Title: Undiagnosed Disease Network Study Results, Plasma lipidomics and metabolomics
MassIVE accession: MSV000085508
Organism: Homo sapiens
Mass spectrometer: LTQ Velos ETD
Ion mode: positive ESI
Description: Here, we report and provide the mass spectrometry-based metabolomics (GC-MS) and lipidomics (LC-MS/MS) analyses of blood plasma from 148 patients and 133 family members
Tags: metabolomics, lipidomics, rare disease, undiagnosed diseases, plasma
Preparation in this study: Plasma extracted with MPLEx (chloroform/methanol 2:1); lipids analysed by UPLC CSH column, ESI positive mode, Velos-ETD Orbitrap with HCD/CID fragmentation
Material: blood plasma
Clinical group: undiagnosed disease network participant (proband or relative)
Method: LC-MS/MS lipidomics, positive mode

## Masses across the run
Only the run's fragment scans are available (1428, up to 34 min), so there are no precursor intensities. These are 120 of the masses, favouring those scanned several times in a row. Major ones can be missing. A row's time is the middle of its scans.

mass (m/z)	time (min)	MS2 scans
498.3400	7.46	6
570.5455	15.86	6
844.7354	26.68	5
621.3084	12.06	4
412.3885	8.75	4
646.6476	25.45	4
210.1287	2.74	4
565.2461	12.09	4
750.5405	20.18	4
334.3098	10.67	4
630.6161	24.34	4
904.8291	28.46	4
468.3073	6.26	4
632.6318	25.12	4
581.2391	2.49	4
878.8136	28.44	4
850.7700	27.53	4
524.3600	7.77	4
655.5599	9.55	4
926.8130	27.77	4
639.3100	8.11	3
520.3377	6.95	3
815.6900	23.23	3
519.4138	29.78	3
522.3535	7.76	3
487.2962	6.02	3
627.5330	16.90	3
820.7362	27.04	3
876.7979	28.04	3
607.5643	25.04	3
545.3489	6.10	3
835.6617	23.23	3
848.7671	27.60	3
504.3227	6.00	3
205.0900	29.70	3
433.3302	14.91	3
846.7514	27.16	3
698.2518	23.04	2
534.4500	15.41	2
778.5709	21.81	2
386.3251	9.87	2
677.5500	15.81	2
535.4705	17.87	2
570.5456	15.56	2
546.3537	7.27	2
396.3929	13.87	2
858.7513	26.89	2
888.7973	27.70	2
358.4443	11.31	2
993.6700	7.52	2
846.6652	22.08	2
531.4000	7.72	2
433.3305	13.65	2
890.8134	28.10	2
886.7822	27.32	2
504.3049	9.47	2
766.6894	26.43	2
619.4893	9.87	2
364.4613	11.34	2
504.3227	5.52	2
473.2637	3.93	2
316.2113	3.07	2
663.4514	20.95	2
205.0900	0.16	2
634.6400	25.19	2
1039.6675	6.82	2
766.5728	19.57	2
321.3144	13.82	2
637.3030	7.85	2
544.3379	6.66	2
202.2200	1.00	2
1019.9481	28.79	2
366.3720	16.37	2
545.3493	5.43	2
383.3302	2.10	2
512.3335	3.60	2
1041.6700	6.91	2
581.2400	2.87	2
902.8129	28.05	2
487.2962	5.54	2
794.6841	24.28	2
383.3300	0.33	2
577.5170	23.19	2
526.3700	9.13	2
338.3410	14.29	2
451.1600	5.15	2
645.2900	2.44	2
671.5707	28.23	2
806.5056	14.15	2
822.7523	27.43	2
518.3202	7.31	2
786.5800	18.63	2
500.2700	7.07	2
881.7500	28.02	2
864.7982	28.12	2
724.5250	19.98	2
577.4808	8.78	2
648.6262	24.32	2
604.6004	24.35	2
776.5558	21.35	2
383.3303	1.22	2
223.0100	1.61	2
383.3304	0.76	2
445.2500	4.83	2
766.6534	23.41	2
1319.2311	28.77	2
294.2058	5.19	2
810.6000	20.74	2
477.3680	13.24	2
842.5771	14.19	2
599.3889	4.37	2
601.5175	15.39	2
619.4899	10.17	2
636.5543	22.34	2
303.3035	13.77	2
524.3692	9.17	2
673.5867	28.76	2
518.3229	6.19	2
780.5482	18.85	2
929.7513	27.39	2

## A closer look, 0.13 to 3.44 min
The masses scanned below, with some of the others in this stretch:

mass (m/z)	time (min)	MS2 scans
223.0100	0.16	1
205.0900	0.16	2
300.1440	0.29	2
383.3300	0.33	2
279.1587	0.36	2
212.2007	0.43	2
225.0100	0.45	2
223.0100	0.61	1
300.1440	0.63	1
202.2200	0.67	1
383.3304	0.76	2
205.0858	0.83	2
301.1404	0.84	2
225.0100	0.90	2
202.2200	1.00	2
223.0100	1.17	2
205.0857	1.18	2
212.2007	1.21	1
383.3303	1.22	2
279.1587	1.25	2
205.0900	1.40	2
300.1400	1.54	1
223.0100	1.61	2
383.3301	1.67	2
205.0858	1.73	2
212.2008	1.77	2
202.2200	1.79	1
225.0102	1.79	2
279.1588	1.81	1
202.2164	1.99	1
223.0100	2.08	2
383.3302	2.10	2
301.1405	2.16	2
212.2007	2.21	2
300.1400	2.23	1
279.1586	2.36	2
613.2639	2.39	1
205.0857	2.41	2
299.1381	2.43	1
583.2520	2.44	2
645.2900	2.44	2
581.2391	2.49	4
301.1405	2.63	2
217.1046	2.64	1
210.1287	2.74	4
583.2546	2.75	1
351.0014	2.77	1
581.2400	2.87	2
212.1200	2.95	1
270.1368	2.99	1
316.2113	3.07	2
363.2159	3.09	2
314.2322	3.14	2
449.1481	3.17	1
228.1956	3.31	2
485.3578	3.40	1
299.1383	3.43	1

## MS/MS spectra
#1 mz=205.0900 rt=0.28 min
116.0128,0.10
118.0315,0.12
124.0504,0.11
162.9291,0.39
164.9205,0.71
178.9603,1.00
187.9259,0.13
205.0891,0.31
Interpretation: Reads as inorganic or metal-containing ion.

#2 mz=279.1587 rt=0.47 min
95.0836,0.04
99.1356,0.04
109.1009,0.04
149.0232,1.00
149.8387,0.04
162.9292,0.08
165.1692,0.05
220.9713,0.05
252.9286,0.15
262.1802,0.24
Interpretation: Likely formula C16H22O4 ([M+H]+, ion C16H23O4+). This scan alone may not settle the call.
Peak formulas, by exact mass: 109.1009: C8H13+ | 149.0232: C8H5O3+
Structure candidates for C16H22O4 [M+H]+, most likely first: Dibutyl phthalate, CCCCOC(=O)c1ccccc1C(=O)OCCCC (0.29) | Diisobutyl phthalate, CC(C)COC(=O)c1ccccc1C(=O)OCC(C)C (0.09) | MEHP, CCCCC(CC)COC(=O)c1ccccc1C(=O)O (0.06) | Octyl hydrogen phthalate, CCCCCCCCOC(=O)c1ccccc1C(=O)O (0.04) | not listed (0.52)

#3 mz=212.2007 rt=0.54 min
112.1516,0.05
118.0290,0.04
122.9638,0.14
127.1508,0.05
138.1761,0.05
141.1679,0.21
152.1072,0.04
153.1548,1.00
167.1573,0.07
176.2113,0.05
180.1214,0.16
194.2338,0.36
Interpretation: Best ion formula, uncertain: C13H26NO+. This scan alone may not settle the call. Some main peaks are unassigned, so the spectrum may be mixed.

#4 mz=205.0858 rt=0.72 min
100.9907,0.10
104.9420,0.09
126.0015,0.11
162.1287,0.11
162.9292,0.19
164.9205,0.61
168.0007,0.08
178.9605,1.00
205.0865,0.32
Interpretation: Reads as inorganic or metal-containing ion.

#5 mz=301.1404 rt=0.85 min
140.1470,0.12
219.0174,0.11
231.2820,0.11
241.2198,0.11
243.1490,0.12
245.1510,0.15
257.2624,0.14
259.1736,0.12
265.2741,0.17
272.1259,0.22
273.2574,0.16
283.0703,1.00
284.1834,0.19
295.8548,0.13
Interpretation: Best ion formula, uncertain: C16H22NaO4+. This ion alone may not settle the call. Some main peaks are unassigned, so the spectrum may be mixed.

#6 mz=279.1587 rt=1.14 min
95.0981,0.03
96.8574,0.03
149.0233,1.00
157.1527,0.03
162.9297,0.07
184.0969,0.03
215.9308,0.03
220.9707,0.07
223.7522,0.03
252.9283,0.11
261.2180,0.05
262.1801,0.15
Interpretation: Likely formula C16H22O4 ([M+H]+, ion C16H23O4+). This scan alone may not settle the call.
Peak formulas, by exact mass: 149.0233: C8H5O3+
Structure candidates for C16H22O4 [M+H]+, most likely first: Dibutyl phthalate, CCCCOC(=O)c1ccccc1C(=O)OCCCC (0.29) | Diisobutyl phthalate, CC(C)COC(=O)c1ccccc1C(=O)OCC(C)C (0.09) | MEHP, CCCCC(CC)COC(=O)c1ccccc1C(=O)O (0.06) | Octyl hydrogen phthalate, CCCCCCCCOC(=O)c1ccccc1C(=O)O (0.04) | not listed (0.52)

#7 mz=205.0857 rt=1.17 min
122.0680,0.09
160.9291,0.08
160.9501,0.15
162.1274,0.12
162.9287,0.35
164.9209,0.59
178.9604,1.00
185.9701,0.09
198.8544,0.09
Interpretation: Reads as inorganic or metal-containing ion.

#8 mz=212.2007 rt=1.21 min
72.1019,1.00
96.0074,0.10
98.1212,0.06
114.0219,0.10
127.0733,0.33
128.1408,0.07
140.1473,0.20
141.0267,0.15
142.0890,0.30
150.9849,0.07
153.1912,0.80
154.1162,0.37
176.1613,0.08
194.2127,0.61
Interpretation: Best ion formula, uncertain: C13H26NO+. This scan alone may not settle the call. Some main peaks are unassigned, so the spectrum may be mixed.

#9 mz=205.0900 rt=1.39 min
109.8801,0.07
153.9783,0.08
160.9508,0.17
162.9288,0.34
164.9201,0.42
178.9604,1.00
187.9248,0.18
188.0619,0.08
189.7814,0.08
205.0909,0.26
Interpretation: Reads as inorganic or metal-containing ion.

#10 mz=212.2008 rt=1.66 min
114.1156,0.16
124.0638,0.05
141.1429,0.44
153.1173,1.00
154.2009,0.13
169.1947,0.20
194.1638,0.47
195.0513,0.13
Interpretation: Best ion formula, uncertain: C13H26NO+. This scan alone may not settle the call. Some main peaks are unassigned, so the spectrum may be mixed.

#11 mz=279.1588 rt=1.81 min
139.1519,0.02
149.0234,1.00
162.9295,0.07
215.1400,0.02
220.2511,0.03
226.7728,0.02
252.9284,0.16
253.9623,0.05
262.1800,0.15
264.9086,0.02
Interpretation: Likely formula C16H22O4 ([M+H]+, ion C16H23O4+). This scan alone may not settle the call.
Peak formulas, by exact mass: 149.0234: C8H5O3+

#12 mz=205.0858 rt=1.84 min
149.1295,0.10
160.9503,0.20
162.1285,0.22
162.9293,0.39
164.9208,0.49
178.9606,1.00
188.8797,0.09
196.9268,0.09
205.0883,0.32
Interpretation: Reads as inorganic or metal-containing ion.

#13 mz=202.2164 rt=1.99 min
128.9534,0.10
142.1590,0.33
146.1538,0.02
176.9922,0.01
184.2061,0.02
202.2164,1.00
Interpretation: Likely formula C12H27NO ([M+H]+, ion C12H28NO+).
Peak formulas, by exact mass: 142.1590: C9H20N+ loss of C3H8O | 146.1538: C8H20NO+ loss of C4H8 | 184.2061: C12H26N+ loss of H2O | 202.2164: precursor

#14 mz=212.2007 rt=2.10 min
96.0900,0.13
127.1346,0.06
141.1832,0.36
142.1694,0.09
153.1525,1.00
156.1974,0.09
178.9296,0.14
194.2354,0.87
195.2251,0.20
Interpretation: Best ion formula, uncertain: C13H26NO+. This scan alone may not settle the call. Some main peaks are unassigned, so the spectrum may be mixed.

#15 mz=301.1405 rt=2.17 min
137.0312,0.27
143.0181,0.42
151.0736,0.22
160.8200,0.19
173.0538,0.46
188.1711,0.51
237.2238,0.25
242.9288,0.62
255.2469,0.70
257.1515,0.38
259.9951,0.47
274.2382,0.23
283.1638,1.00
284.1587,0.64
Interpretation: Ion formula C16H22NaO4+; adduct and structure open. This ion alone may not settle the call. Some main peaks are unassigned, so the spectrum may be mixed.

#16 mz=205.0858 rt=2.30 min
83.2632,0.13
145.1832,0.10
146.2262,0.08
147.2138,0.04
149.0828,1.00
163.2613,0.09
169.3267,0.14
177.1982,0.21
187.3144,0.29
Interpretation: Best ion formula, uncertain: C12H13O3+. This scan alone may not settle the call. Some main peaks are unassigned, so the spectrum may be mixed.

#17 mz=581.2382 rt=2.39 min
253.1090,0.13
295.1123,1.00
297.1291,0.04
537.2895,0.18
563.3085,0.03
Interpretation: Best ion formula, uncertain: C33H33N4O6+. This scan alone may not settle the call.
Peak formulas, by exact mass: 253.1090: C14H13N4O+ | 295.1123: C22H15O+

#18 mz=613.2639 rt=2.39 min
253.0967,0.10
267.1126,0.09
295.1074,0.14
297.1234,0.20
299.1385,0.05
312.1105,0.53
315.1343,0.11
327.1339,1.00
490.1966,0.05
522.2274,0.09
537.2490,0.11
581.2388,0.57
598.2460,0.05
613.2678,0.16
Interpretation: Likely formula C34H36N4O7 ([M+H]+, ion C34H37N4O7+).
Peak formulas, by exact mass: 253.0967: C15H13N2O2+ | 267.1126: C16H15N2O2+ | 295.1074: C17H15N2O3+ | 297.1234: C17H17N2O3+ | 299.1385: C17H19N2O3+ | 312.1105: C17H16N2O4+• | 315.1343: C17H19N2O4+ | 327.1339: C18H19N2O4+ | 490.1966: C27H28N3O6+ | 522.2274: C33H32NO5+ loss of CH5N3O2 | 537.2490: C32H33N4O4+ loss of C2H4O3 | 581.2388: C33H33N4O6+ loss of CH4O | 613.2678: precursor

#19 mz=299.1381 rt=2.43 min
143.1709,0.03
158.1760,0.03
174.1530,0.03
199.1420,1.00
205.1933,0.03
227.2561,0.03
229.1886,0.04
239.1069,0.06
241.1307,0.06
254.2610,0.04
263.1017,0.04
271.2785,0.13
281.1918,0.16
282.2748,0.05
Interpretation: Best ion formula, uncertain: C17H19N2O3+. This scan alone may not settle the call. Some main peaks are unassigned, so the spectrum may be mixed.

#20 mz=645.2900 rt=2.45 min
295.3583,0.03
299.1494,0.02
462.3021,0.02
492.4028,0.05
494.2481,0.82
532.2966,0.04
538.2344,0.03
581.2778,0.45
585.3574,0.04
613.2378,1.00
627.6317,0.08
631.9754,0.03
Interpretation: Ion formula C35H41N4O8+; adduct and structure open. This scan alone may not settle the call.

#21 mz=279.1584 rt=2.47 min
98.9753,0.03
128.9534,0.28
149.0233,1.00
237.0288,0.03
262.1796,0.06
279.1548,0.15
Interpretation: Likely formula C16H22O4 ([M+H]+, ion C16H23O4+). This scan alone may not settle the call.
Peak formulas, by exact mass: 149.0233: C8H5O3+
Structure candidates for C16H22O4 [M+H]+, most likely first: Dibutyl phthalate, CCCCOC(=O)c1ccccc1C(=O)OCCCC (0.29) | Diisobutyl phthalate, CC(C)COC(=O)c1ccccc1C(=O)OCC(C)C (0.09) | MEHP, CCCCC(CC)COC(=O)c1ccccc1C(=O)O (0.06) | Octyl hydrogen phthalate, CCCCCCCCOC(=O)c1ccccc1C(=O)O (0.04) | not listed (0.52)

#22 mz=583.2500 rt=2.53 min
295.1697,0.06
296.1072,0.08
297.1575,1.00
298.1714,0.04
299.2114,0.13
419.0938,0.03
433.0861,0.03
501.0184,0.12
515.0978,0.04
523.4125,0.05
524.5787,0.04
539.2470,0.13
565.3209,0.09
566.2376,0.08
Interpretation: Best ion formula, uncertain: C33H35N4O6+. This scan alone may not settle the call.
Peak formulas, by exact mass: 295.1697: C20H23O2+ | 296.1072: C21H14NO+ | 297.1575: C15H23NO5+• | 299.2114: C19H27N2O+

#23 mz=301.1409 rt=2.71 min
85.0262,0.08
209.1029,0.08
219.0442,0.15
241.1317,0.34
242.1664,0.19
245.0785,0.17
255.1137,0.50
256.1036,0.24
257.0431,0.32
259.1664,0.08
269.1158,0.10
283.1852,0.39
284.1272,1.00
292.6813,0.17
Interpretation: Best ion formula, uncertain: C16H22NaO4+. This ion alone may not settle the call. Some main peaks are unassigned, so the spectrum may be mixed.

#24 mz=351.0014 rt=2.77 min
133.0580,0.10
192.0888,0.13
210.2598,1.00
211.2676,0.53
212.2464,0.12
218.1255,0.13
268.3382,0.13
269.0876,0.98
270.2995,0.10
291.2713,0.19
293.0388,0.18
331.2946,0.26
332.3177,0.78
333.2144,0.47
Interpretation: Likely salt cluster ion: C8H12O8Na5+. This scan alone may not settle the call.

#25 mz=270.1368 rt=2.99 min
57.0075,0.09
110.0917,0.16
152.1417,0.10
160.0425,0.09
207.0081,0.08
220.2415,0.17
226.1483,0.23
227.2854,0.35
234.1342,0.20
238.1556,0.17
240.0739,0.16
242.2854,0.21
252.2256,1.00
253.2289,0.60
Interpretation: Neutral losses: CO2 to 226.1483.

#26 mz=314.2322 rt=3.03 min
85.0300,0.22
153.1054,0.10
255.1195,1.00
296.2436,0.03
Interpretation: Best ion formula, uncertain: C17H32NO4+. This scan alone may not settle the call. Some main peaks are unassigned, so the spectrum may be mixed.

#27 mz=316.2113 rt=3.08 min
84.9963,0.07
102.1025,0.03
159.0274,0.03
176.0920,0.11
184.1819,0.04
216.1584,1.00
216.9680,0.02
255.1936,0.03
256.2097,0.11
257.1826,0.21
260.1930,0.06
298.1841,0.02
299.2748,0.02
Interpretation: Best ion formula, uncertain: C16H30NO5+.
Peak formulas, by exact mass: 176.0920: C7H14NO4+ | 216.1584: C11H22NO3+

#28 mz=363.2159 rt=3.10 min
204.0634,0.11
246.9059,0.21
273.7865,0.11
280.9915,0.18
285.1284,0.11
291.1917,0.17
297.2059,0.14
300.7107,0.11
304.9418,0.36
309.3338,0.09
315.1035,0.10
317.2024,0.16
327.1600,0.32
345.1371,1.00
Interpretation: Best ion formula, uncertain: C21H31O5+. This scan alone may not settle the call. Some main peaks are unassigned, so the spectrum may be mixed.

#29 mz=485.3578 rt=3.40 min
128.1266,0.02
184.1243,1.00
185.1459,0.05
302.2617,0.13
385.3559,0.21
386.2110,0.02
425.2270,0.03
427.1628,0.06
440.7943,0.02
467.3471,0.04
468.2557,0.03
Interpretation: Candidate ion formulas, none certain: C26H49N2O6+, score 0.29.

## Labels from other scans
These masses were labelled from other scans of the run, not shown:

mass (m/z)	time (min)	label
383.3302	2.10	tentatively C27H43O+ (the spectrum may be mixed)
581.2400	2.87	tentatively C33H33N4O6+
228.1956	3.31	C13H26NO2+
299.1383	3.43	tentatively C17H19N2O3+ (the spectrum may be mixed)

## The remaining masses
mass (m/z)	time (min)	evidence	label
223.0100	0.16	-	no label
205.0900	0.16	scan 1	probably an inorganic or metal-containing ion
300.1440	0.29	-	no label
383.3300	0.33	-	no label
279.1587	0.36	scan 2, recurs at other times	probably C16H22O4 [M+H]+ (perhaps background, or a peak's tail)
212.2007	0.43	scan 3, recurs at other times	tentatively C13H26NO+ (the spectrum may be mixed) (perhaps background, or a peak's tail)
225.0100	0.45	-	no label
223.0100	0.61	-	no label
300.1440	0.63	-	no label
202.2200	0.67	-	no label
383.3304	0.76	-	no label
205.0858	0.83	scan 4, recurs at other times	probably an inorganic or metal-containing ion (perhaps background, or a peak's tail)
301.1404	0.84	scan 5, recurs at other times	tentatively C16H22NaO4+ (the spectrum may be mixed) (perhaps background, or a peak's tail)
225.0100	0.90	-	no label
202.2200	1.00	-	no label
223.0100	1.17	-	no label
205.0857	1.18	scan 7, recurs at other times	probably an inorganic or metal-containing ion (perhaps background, or a peak's tail)
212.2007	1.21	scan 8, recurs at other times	tentatively C13H26NO+ (the spectrum may be mixed) (perhaps background, or a peak's tail)
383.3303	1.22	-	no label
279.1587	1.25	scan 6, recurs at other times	probably C16H22O4 [M+H]+ (perhaps background, or a peak's tail)
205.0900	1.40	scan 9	probably an inorganic or metal-containing ion
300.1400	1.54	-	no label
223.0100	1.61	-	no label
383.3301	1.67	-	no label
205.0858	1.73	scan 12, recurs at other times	probably an inorganic or metal-containing ion (perhaps background, or a peak's tail)
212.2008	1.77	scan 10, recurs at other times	tentatively C13H26NO+ (the spectrum may be mixed) (perhaps background, or a peak's tail)
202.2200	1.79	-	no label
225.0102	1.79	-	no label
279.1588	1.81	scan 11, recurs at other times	probably C16H22O4 [M+H]+ (perhaps background, or a peak's tail)
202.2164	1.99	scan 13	probably C12H27NO [M+H]+
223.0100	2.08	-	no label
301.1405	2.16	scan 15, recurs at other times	probably C16H22NaO4+ (the spectrum may be mixed) (perhaps background, or a peak's tail)
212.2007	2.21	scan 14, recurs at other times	tentatively C13H26NO+ (the spectrum may be mixed) (perhaps background, or a peak's tail)
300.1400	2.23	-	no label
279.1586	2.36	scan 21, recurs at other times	probably C16H22O4 [M+H]+ (perhaps background, or a peak's tail)
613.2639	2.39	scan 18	probably C34H36N4O7 [M+H]+
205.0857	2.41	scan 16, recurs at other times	tentatively C12H13O3+ (the spectrum may be mixed) (perhaps background, or a peak's tail)
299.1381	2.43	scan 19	tentatively C17H19N2O3+ (the spectrum may be mixed)
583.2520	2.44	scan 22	tentatively C33H35N4O6+
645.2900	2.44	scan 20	probably C35H41N4O8+
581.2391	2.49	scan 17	tentatively C33H33N4O6+
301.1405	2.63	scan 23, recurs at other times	tentatively C16H22NaO4+ (the spectrum may be mixed) (perhaps background, or a peak's tail)
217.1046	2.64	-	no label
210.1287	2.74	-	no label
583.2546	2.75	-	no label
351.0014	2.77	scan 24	probably a salt cluster ion
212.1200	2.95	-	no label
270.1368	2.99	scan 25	no label
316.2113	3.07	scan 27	tentatively C16H30NO5+
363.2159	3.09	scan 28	tentatively C21H31O5+ (the spectrum may be mixed)
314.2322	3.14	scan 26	tentatively C17H32NO4+ (the spectrum may be mixed)
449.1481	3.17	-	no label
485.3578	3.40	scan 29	no label